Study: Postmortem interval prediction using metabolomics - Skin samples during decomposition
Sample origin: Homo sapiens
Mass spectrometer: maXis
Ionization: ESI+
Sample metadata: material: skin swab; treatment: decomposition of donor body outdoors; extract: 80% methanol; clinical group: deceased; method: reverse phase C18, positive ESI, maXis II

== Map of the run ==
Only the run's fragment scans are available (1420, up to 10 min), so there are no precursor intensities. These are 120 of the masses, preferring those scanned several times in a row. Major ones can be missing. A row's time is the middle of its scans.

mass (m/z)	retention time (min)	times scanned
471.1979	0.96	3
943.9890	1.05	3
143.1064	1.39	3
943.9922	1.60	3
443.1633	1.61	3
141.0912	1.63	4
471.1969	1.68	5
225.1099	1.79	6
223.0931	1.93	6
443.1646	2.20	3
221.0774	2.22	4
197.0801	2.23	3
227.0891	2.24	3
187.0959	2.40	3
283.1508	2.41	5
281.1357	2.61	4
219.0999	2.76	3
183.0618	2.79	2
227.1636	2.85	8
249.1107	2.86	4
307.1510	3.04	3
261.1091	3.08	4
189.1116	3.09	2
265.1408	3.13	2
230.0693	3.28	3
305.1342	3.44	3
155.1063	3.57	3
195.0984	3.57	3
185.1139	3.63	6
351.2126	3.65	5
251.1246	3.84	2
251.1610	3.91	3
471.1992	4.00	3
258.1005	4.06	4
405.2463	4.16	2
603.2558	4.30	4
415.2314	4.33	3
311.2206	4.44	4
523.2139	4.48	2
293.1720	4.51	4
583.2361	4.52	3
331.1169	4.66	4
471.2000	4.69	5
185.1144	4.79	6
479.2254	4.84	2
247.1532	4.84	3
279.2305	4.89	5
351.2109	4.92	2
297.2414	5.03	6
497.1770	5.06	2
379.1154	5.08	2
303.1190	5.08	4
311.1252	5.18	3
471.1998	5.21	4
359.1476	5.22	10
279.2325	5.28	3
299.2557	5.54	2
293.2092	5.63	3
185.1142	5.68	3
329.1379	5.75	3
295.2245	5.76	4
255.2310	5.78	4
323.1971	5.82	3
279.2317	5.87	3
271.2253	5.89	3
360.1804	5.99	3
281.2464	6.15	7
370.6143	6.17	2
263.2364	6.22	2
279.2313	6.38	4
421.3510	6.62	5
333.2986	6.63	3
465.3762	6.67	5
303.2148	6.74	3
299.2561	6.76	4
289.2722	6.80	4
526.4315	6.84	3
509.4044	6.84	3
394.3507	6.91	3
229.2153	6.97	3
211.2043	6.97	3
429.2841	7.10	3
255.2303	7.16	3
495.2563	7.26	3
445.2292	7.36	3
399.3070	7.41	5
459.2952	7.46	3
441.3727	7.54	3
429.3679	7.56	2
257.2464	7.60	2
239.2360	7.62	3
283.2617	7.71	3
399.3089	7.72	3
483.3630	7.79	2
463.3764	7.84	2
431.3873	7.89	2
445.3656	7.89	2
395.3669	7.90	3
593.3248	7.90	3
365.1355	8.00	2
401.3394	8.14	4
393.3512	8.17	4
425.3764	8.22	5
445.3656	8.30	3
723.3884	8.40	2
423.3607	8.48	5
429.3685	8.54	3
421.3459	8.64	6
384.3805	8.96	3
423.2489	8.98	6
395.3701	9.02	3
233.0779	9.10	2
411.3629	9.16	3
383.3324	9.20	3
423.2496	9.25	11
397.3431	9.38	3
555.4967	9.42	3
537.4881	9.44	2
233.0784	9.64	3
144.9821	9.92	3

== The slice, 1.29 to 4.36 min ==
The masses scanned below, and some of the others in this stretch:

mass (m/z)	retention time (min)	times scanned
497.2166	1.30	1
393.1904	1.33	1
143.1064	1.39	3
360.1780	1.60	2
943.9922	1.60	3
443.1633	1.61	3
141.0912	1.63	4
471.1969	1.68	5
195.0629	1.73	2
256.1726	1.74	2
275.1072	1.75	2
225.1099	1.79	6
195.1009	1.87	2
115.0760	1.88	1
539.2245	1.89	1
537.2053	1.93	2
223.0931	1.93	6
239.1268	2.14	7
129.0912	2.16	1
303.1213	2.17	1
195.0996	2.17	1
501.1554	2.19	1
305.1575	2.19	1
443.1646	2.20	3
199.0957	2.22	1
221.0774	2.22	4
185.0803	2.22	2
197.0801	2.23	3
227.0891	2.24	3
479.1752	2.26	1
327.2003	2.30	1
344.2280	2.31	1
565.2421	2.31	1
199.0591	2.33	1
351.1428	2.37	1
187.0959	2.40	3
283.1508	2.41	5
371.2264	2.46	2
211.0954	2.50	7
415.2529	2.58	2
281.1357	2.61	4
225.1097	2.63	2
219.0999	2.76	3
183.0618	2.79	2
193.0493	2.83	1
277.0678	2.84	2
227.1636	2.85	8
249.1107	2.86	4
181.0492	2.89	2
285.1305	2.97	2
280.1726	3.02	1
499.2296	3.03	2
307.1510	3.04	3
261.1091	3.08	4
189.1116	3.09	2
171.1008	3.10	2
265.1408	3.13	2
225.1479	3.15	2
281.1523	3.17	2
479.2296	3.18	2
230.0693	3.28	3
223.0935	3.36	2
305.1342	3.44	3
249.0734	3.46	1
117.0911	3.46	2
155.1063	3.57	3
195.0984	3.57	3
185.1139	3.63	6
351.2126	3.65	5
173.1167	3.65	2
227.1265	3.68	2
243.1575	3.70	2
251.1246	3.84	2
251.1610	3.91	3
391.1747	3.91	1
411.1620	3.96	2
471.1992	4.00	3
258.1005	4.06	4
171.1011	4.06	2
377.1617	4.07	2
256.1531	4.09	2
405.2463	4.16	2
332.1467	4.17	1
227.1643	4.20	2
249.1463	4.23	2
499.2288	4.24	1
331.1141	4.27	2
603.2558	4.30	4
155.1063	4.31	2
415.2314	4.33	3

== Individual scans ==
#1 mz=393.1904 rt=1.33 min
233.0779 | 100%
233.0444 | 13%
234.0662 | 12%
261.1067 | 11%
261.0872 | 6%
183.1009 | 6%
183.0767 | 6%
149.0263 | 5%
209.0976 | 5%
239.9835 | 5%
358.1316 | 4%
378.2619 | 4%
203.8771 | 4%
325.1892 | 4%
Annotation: Candidate ion formulas, none certain: C22H25N4O3+, score 0.12. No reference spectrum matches.

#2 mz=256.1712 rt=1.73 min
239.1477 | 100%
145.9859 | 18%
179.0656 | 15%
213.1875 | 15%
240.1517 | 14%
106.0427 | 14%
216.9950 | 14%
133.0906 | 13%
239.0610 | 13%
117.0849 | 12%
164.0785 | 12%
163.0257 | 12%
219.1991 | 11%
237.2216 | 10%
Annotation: Candidate ion formulas, none certain: C14H26NOS+, score 0.10. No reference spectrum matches.

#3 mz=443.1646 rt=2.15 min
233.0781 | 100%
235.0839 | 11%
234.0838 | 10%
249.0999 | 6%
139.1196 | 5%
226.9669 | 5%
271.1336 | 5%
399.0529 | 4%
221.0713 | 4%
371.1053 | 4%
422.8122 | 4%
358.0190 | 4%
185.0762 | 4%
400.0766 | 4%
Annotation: Composition C22H28NaO8+; not identified further. This scan alone may not settle the call. (p = 0.94).
Annotated peaks: 235.0839 C9H15O7+ | 233.0781 C11H14NaO4+

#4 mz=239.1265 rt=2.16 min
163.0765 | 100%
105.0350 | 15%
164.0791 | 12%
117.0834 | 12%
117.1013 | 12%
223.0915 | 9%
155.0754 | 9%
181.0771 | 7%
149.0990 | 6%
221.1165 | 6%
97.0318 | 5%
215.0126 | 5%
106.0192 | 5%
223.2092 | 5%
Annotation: Ion formula probably C13H19O4+. (p = 0.60).
Annotated peaks: 221.1165 C13H17O3+ | 163.0765 C10H11O2+ | 105.0350 C7H5O+

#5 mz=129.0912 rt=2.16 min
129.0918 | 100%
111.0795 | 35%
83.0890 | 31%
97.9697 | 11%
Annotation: Likely formula C7H12O2 ([M+H]+, ion C7H13O2+).

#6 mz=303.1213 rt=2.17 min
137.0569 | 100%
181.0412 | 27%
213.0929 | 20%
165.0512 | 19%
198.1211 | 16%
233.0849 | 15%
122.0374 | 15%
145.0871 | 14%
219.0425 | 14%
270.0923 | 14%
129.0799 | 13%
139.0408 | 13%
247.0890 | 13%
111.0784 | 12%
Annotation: Composition C17H19O5+; not identified further. This scan alone may not settle the call. Some main peaks are unassigned, so the spectrum may be mixed.

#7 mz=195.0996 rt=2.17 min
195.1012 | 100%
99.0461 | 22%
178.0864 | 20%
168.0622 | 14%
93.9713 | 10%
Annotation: Ion formula probably C11H15O3+. This scan alone may not settle the call.

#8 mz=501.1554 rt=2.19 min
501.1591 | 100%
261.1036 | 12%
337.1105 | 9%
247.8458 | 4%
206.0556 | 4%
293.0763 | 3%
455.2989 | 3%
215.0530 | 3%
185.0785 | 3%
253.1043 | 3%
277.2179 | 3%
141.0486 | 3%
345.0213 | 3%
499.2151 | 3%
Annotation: Ion formula probably C20H30NaO13+. Another ion of the same compound would help confirm this.

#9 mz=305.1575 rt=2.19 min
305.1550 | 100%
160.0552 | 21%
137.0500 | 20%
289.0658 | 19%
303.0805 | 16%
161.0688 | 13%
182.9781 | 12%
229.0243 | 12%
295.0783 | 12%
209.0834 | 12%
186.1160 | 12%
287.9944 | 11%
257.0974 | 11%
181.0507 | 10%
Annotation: Ion formula probably C12H26NaO7+. Another ion of the same compound would help confirm this.

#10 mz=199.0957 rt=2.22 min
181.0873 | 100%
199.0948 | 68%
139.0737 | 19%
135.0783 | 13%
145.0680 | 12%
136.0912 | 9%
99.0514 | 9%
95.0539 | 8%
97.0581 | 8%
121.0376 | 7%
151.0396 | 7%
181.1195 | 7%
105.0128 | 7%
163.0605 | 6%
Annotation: Likely formula C10H14O4 ([M+H]+, ion C10H15O4+). (p = 0.72).
Annotated peaks: 199.0948 C10H15O4+ (precursor) | 181.0873 C10H13O3+ | 151.0396 C8H7O3+ | 139.0737 C8H11O2+

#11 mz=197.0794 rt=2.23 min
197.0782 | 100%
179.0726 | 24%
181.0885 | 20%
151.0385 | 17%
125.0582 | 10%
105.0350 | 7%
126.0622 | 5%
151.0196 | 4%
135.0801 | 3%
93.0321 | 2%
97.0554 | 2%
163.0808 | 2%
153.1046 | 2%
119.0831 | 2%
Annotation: Neutral losses: C2H6O to 151.0385. No confident formula. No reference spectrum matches.

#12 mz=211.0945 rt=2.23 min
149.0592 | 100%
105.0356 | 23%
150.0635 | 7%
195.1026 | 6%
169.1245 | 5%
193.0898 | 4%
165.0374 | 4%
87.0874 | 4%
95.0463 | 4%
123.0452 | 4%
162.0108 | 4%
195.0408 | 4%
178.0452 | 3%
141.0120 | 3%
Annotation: Likely 2-(2-Hydroxyethoxy)ethyl benzoate, O=C(OCCOCCO)c1ccccc1 (C11H14O4, [M+H]+). (p = 0.76). Class: Benzene and substituted derivatives. This scan alone may not settle the call.
Annotated peaks: 149.0592 C9H9O2+
Possible structures for C11H14O4 [M+H]+ (probability): 0.76 2-(2-Hydroxyethoxy)ethyl benzoate, O=C(OCCOCCO)c1ccccc1 | 0.24 none of these

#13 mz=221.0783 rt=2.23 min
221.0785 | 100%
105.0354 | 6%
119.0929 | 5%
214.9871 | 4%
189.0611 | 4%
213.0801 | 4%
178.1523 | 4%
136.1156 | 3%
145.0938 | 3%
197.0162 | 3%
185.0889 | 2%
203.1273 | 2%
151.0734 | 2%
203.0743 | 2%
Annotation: Comes out with scan 10, and together they fit one molecule, C10H14O4, as [M+H]+ there and [M+Na]+ here. That would make the ion C10H14NaO4+.

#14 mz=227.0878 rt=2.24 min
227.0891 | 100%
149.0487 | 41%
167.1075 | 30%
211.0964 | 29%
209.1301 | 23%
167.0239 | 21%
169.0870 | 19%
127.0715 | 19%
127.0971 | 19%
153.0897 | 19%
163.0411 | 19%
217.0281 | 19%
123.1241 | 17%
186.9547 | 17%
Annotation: Ion formula probably C9H16NaO5+. Another ion of the same compound would help confirm this.

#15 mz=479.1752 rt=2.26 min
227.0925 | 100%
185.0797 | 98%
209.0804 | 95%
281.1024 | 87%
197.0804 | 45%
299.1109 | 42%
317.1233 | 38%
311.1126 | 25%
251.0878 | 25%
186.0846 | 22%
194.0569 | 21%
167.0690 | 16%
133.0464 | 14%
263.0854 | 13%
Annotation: Level 3: C20H30O13 | [M+H]+ | Kelampayoside A or isomer | COc1cc(OC2OC(COC3OCC(O)(CO)C3O)C(O)C(O)C2O)cc(OC)c1OC. Class: Organic oxygen compounds / Organooxygen compounds.
Annotated peaks: 311.1126 C15H19O7+ | 299.1109 C14H19O7+ | 281.1024 C14H17O6+ | 227.0925 C11H15O5+ | 209.0804 C11H13O4+ | 197.0804 C10H13O4+ | 185.0797 C9H13O4+ | 167.0690 C9H11O3+

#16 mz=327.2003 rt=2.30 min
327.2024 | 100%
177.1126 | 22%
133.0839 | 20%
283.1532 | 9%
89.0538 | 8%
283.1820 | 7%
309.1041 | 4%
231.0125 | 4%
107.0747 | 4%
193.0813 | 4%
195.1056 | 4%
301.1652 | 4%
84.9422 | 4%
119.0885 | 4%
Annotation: Composition C14H31O8+; not identified further. This scan alone may not settle the call.

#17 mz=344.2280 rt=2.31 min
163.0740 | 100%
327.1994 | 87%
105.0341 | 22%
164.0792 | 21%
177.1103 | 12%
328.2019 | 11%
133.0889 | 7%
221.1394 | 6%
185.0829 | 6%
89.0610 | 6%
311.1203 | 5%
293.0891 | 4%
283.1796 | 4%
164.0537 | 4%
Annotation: Likely heptaethylene glycol, OCCOCCOCCOCCOCCOCCOCCO (C14H30O8, [M+NH4]+). (p = 0.89). Class: Organooxygen compounds.
Annotated peaks: 327.1994 C14H31O8+ | 177.1103 C8H17O4+ | 163.0740 C10H11O2+ | 105.0341 C7H5O+ | 89.0610 C4H9O2+
Possible structures for C14H30O8 [M+NH4]+ (probability): 0.89 heptaethylene glycol, OCCOCCOCCOCCOCCOCCOCCO | 0.11 none of these

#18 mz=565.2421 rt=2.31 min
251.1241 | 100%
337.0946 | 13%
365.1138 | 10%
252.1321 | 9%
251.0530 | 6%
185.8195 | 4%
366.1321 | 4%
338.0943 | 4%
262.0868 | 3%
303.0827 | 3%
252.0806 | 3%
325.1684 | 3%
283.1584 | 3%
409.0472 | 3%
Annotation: Ion formula probably C31H32F3N4O3+. (p = 0.58).
Possible structures for C31H31F3N4O3 [M+H]+ (probability): 0.20 Cc1nc2ccc(-c3cc(C)c4c(c3)CN(C(=O)N3CCC(O)(c5ccc(C(F)(F)F)cc5)CC3)CCO4)cc2[nH]1 | 0.80 none of these

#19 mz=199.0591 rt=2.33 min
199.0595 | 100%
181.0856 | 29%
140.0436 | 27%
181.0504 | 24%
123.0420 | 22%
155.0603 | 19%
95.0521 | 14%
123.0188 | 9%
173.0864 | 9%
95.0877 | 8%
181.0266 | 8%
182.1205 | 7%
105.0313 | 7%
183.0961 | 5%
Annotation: Likely formula C9H10O5 ([M+H]+, ion C9H11O5+).

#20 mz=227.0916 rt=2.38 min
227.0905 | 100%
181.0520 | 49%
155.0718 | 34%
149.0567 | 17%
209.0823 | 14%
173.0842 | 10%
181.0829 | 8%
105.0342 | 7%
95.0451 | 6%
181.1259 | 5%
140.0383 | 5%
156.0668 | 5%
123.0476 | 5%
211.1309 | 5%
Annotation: Likely formula C11H14O5 ([M+H]+, ion C11H15O5+).

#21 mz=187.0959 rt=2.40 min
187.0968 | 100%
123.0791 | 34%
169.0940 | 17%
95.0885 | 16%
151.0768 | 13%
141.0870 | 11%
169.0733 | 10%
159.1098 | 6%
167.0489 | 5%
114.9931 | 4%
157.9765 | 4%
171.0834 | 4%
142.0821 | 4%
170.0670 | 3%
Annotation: Likely formula C9H14O4 ([M+H]+, ion C9H15O4+).

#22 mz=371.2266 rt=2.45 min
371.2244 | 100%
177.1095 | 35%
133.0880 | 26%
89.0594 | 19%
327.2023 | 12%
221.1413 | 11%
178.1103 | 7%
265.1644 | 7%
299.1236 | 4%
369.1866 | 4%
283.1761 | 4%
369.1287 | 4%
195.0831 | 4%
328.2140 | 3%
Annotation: Composition C16H35O9+; not identified further.

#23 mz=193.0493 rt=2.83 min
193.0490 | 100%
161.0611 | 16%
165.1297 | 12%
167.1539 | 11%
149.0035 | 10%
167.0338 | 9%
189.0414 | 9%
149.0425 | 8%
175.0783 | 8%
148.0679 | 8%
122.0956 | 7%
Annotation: Ion formula probably C10H9O4+.

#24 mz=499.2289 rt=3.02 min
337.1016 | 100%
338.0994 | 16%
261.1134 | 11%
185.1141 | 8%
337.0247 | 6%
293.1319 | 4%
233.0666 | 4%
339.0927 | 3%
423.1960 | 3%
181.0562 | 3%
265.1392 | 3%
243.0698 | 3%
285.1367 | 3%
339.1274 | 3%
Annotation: Likely formula C13H18O4 ([2M+Na]+, ion C26H36NaO8+). (p = 0.87). Class: Benzene and substituted derivatives. Another ion of the same compound would help confirm this.
Annotated peaks: 337.1016 C18H18NaO5+ | 261.1134 C15H17O4+ | 233.0666 C9H13O7+ | 185.1141 C8H18NaO3+

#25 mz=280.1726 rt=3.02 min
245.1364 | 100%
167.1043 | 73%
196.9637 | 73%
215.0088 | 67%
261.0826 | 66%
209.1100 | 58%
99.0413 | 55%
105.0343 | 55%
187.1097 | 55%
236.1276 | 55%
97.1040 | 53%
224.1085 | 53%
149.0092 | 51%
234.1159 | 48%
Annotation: Composition C12H26NO6+; not identified further. This scan alone may not settle the call. Some main peaks are unassigned, so the spectrum may be mixed.

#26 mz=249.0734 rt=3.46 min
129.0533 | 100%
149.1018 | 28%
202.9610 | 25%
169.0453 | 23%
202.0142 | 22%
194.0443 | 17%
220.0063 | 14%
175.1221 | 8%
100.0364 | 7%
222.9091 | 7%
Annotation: No confident formula. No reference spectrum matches.

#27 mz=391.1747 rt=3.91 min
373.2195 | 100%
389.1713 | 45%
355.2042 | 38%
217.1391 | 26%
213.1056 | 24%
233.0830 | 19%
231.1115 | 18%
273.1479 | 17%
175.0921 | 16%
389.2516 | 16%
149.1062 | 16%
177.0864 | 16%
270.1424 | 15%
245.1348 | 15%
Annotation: No confident formula. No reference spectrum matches.

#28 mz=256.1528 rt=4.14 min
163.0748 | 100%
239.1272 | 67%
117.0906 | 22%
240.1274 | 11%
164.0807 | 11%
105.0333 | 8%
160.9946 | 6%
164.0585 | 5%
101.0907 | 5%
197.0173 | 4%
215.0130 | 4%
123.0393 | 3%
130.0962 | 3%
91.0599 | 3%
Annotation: Likely formula C13H18O4 ([M+NH4]+, ion C13H22NO4+). (p = 0.90). Class: Benzene and substituted derivatives. This scan alone may not settle the call.
Annotated peaks: 239.1272 C13H19O4+ | 163.0748 C10H11O2+ | 117.0906 C6H13O2+ | 105.0333 C7H5O+

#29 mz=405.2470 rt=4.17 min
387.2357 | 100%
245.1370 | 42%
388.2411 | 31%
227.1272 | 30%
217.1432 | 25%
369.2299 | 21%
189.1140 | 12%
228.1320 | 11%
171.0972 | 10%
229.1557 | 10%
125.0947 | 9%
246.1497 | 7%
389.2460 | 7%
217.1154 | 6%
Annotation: Ion formula probably C20H37O8+.
Annotated peaks: 387.2357 C20H35O7+ | 369.2299 C20H33O6+ | 245.1370 C12H21O5+ | 227.1272 C12H19O4+ | 217.1432 C11H21O4+ | 189.1140 C9H17O4+ | 125.0947 C8H13O+

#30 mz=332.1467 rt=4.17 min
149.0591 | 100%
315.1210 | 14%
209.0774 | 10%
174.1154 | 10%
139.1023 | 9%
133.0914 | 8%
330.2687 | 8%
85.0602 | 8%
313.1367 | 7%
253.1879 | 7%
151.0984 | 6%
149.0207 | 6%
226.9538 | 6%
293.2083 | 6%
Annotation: Composition C18H22NO5+; not identified further. This scan alone may not settle the call. (p = 0.94).
Annotated peaks: 315.1210 C18H19O5+ | 149.0591 C9H9O2+

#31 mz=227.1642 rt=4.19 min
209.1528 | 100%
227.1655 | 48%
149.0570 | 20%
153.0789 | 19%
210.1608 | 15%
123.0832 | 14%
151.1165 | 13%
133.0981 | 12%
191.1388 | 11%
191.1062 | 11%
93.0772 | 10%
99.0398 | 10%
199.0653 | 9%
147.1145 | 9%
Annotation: Ion formula probably C13H23O3+. (p = 0.73).
Annotated peaks: 227.1655 C13H23O3+ (precursor) | 209.1528 C13H21O2+
Possible structures for C13H22O3 [M+H]+ (probability): 0.07 Boscialin, CC(=O)C=CC1(O)C(C)CC(O)CC1(C)C | 0.05 7-methyl-5-(2-methylpropanoyl)octane-2,6-dione, CC(=O)CCC(C(=O)C(C)C)C(=O)C(C)C | 0.88 none of these

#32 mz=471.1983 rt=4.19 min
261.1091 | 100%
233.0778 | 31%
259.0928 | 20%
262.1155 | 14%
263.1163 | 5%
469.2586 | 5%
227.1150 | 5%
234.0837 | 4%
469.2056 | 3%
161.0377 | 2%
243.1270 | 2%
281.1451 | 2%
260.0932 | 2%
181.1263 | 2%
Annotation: Likely formula C24H32O8 ([M+Na]+, ion C24H32NaO8+). (p = 0.79).
Annotated peaks: 261.1091 C13H18NaO4+ | 259.0928 C13H16NaO4+ | 233.0778 C11H14NaO4+ | 227.1150 C8H19O7+

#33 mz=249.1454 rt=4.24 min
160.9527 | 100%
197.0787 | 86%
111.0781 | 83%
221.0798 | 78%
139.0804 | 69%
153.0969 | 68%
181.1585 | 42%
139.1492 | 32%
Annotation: Ion formula probably C15H21O3+. This scan alone may not settle the call.

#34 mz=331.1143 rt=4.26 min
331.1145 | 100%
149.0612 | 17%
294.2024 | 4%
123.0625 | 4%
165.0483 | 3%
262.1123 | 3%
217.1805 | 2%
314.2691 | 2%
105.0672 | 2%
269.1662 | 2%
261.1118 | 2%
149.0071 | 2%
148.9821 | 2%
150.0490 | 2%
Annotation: Ion formula probably C18H19O6+. This scan alone may not settle the call.

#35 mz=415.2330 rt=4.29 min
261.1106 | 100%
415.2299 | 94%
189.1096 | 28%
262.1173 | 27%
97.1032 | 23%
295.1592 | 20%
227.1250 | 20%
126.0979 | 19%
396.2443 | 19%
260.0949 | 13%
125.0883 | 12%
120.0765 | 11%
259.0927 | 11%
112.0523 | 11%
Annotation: Ion formula probably C21H35O8+. Another ion of the same compound would help confirm this. Some main peaks are unassigned, so the spectrum may be mixed.

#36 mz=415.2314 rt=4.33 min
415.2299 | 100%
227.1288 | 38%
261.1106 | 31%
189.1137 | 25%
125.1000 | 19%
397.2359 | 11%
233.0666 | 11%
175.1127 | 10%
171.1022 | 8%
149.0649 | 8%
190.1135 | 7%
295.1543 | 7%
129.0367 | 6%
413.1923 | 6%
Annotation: Composition C21H35O8+; not identified further. Another ion of the same compound would help confirm this.

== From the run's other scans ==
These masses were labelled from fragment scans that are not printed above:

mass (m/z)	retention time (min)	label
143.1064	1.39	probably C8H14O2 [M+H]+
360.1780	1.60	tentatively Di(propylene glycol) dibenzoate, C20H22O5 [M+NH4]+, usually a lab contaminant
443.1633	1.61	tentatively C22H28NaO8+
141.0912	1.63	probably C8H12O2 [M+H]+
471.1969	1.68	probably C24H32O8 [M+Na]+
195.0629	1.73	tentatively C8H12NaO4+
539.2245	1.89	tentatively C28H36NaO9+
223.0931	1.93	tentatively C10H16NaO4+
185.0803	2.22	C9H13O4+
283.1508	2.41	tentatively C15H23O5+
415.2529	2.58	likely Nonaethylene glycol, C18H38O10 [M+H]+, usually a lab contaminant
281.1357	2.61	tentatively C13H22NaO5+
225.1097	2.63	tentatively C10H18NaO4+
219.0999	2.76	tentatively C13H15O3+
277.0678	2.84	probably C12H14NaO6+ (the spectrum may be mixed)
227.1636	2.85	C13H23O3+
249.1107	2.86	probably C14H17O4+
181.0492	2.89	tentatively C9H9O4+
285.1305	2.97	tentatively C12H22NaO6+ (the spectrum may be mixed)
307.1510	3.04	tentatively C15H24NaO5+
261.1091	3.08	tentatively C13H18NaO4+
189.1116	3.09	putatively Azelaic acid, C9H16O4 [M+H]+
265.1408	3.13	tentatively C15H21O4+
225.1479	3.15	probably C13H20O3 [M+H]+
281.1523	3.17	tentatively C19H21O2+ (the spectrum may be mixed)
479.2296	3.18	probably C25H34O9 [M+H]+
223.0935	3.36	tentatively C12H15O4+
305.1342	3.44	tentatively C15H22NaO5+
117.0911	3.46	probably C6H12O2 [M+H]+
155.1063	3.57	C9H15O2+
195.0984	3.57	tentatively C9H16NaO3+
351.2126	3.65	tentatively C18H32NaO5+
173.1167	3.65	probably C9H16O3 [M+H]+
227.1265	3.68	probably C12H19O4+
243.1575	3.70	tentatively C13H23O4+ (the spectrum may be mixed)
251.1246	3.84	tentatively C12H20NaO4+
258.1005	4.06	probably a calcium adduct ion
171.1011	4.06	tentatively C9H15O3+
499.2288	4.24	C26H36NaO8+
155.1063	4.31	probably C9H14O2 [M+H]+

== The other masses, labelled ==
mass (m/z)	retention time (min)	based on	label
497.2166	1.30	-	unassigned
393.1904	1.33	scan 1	unassigned
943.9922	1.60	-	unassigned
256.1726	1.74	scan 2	unassigned
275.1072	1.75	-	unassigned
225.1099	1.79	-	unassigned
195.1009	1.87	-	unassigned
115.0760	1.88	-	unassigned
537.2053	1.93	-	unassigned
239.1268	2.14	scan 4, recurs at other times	tentatively C13H19O4+ (perhaps background, or a peak's tail)
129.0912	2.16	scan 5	probably C7H12O2 [M+H]+
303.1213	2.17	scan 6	probably C17H19O5+ (the spectrum may be mixed)
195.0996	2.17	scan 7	tentatively C11H15O3+
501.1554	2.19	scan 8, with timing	probably [M+Na]+ of the molecule that gives 479.1752 (tentatively Kelampayoside A or an isomer)
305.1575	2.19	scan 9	tentatively C12H26NaO7+
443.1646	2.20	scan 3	probably C22H28NaO8+
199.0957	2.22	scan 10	probably C10H14O4 [M+H]+
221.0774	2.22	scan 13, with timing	probably [M+Na]+ of the molecule that gives 199.0957 (C10H14O4)
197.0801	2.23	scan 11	unassigned
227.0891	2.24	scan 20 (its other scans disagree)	probably C11H14O5 [M+H]+
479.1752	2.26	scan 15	tentatively Kelampayoside A or an isomer, C20H30O13 [M+H]+
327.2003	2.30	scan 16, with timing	probably [M+H]+ of the molecule that gives 344.2280 (likely heptaethylene glycol), usually a lab contaminant
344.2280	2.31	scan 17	likely heptaethylene glycol, C14H30O8 [M+NH4]+, usually a lab contaminant
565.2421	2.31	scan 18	tentatively C31H32F3N4O3+
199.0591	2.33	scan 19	probably C9H10O5 [M+H]+
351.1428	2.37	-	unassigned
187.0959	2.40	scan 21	probably C9H14O4 [M+H]+
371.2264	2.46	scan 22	probably C16H35O9+, in a PEG-type series, so probably a contaminant
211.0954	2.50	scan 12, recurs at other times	likely 2-(2-Hydroxyethoxy)ethyl benzoate, C11H14O4 [M+H]+, usually a lab contaminant (perhaps background, or a peak's tail)
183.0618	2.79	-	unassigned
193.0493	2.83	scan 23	tentatively C10H9O4+
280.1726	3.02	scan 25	probably C12H26NO6+ (the spectrum may be mixed)
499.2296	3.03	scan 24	probably C13H18O4 [2M+Na]+
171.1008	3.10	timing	probably [M+H-H2O]+ of the molecule that gives 189.1116 (putatively Azelaic acid)
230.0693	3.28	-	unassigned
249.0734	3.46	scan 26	unassigned
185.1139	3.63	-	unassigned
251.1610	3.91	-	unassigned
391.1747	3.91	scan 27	unassigned
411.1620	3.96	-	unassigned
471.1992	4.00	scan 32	probably C24H32O8 [M+Na]+
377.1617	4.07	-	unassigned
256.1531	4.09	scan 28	probably C13H18O4 [M+NH4]+
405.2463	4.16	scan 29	tentatively C20H37O8+
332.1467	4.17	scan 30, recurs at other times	probably C18H22NO5+ (perhaps background, or a peak's tail)
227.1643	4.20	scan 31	tentatively C13H23O3+
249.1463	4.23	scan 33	tentatively C15H21O3+
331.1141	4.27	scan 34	tentatively C18H19O6+
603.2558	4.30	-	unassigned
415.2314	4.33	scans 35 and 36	tentatively C21H35O8+ (the spectrum may be mixed)

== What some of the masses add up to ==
- At 2.22 min, 2 masses probably come from one molecule, C10H14O4: 199.0957 [M+H]+ and 221.0774 [M+Na]+.
- At 2.26 min, 2 masses probably come from one molecule, tentatively Kelampayoside A or an isomer (C20H30O13): 479.1752 [M+H]+ and 501.1554 [M+Na]+.
- At 2.31 min, 2 masses probably come from one molecule, likely heptaethylene glycol (C14H30O8), usually a lab contaminant: 344.2280 [M+NH4]+ and 327.2003 [M+H]+.
- At 3.09 min, 2 masses probably come from one molecule, putatively Azelaic acid (C9H16O4): 189.1116 [M+H]+ and 171.1008 [M+H-H2O]+.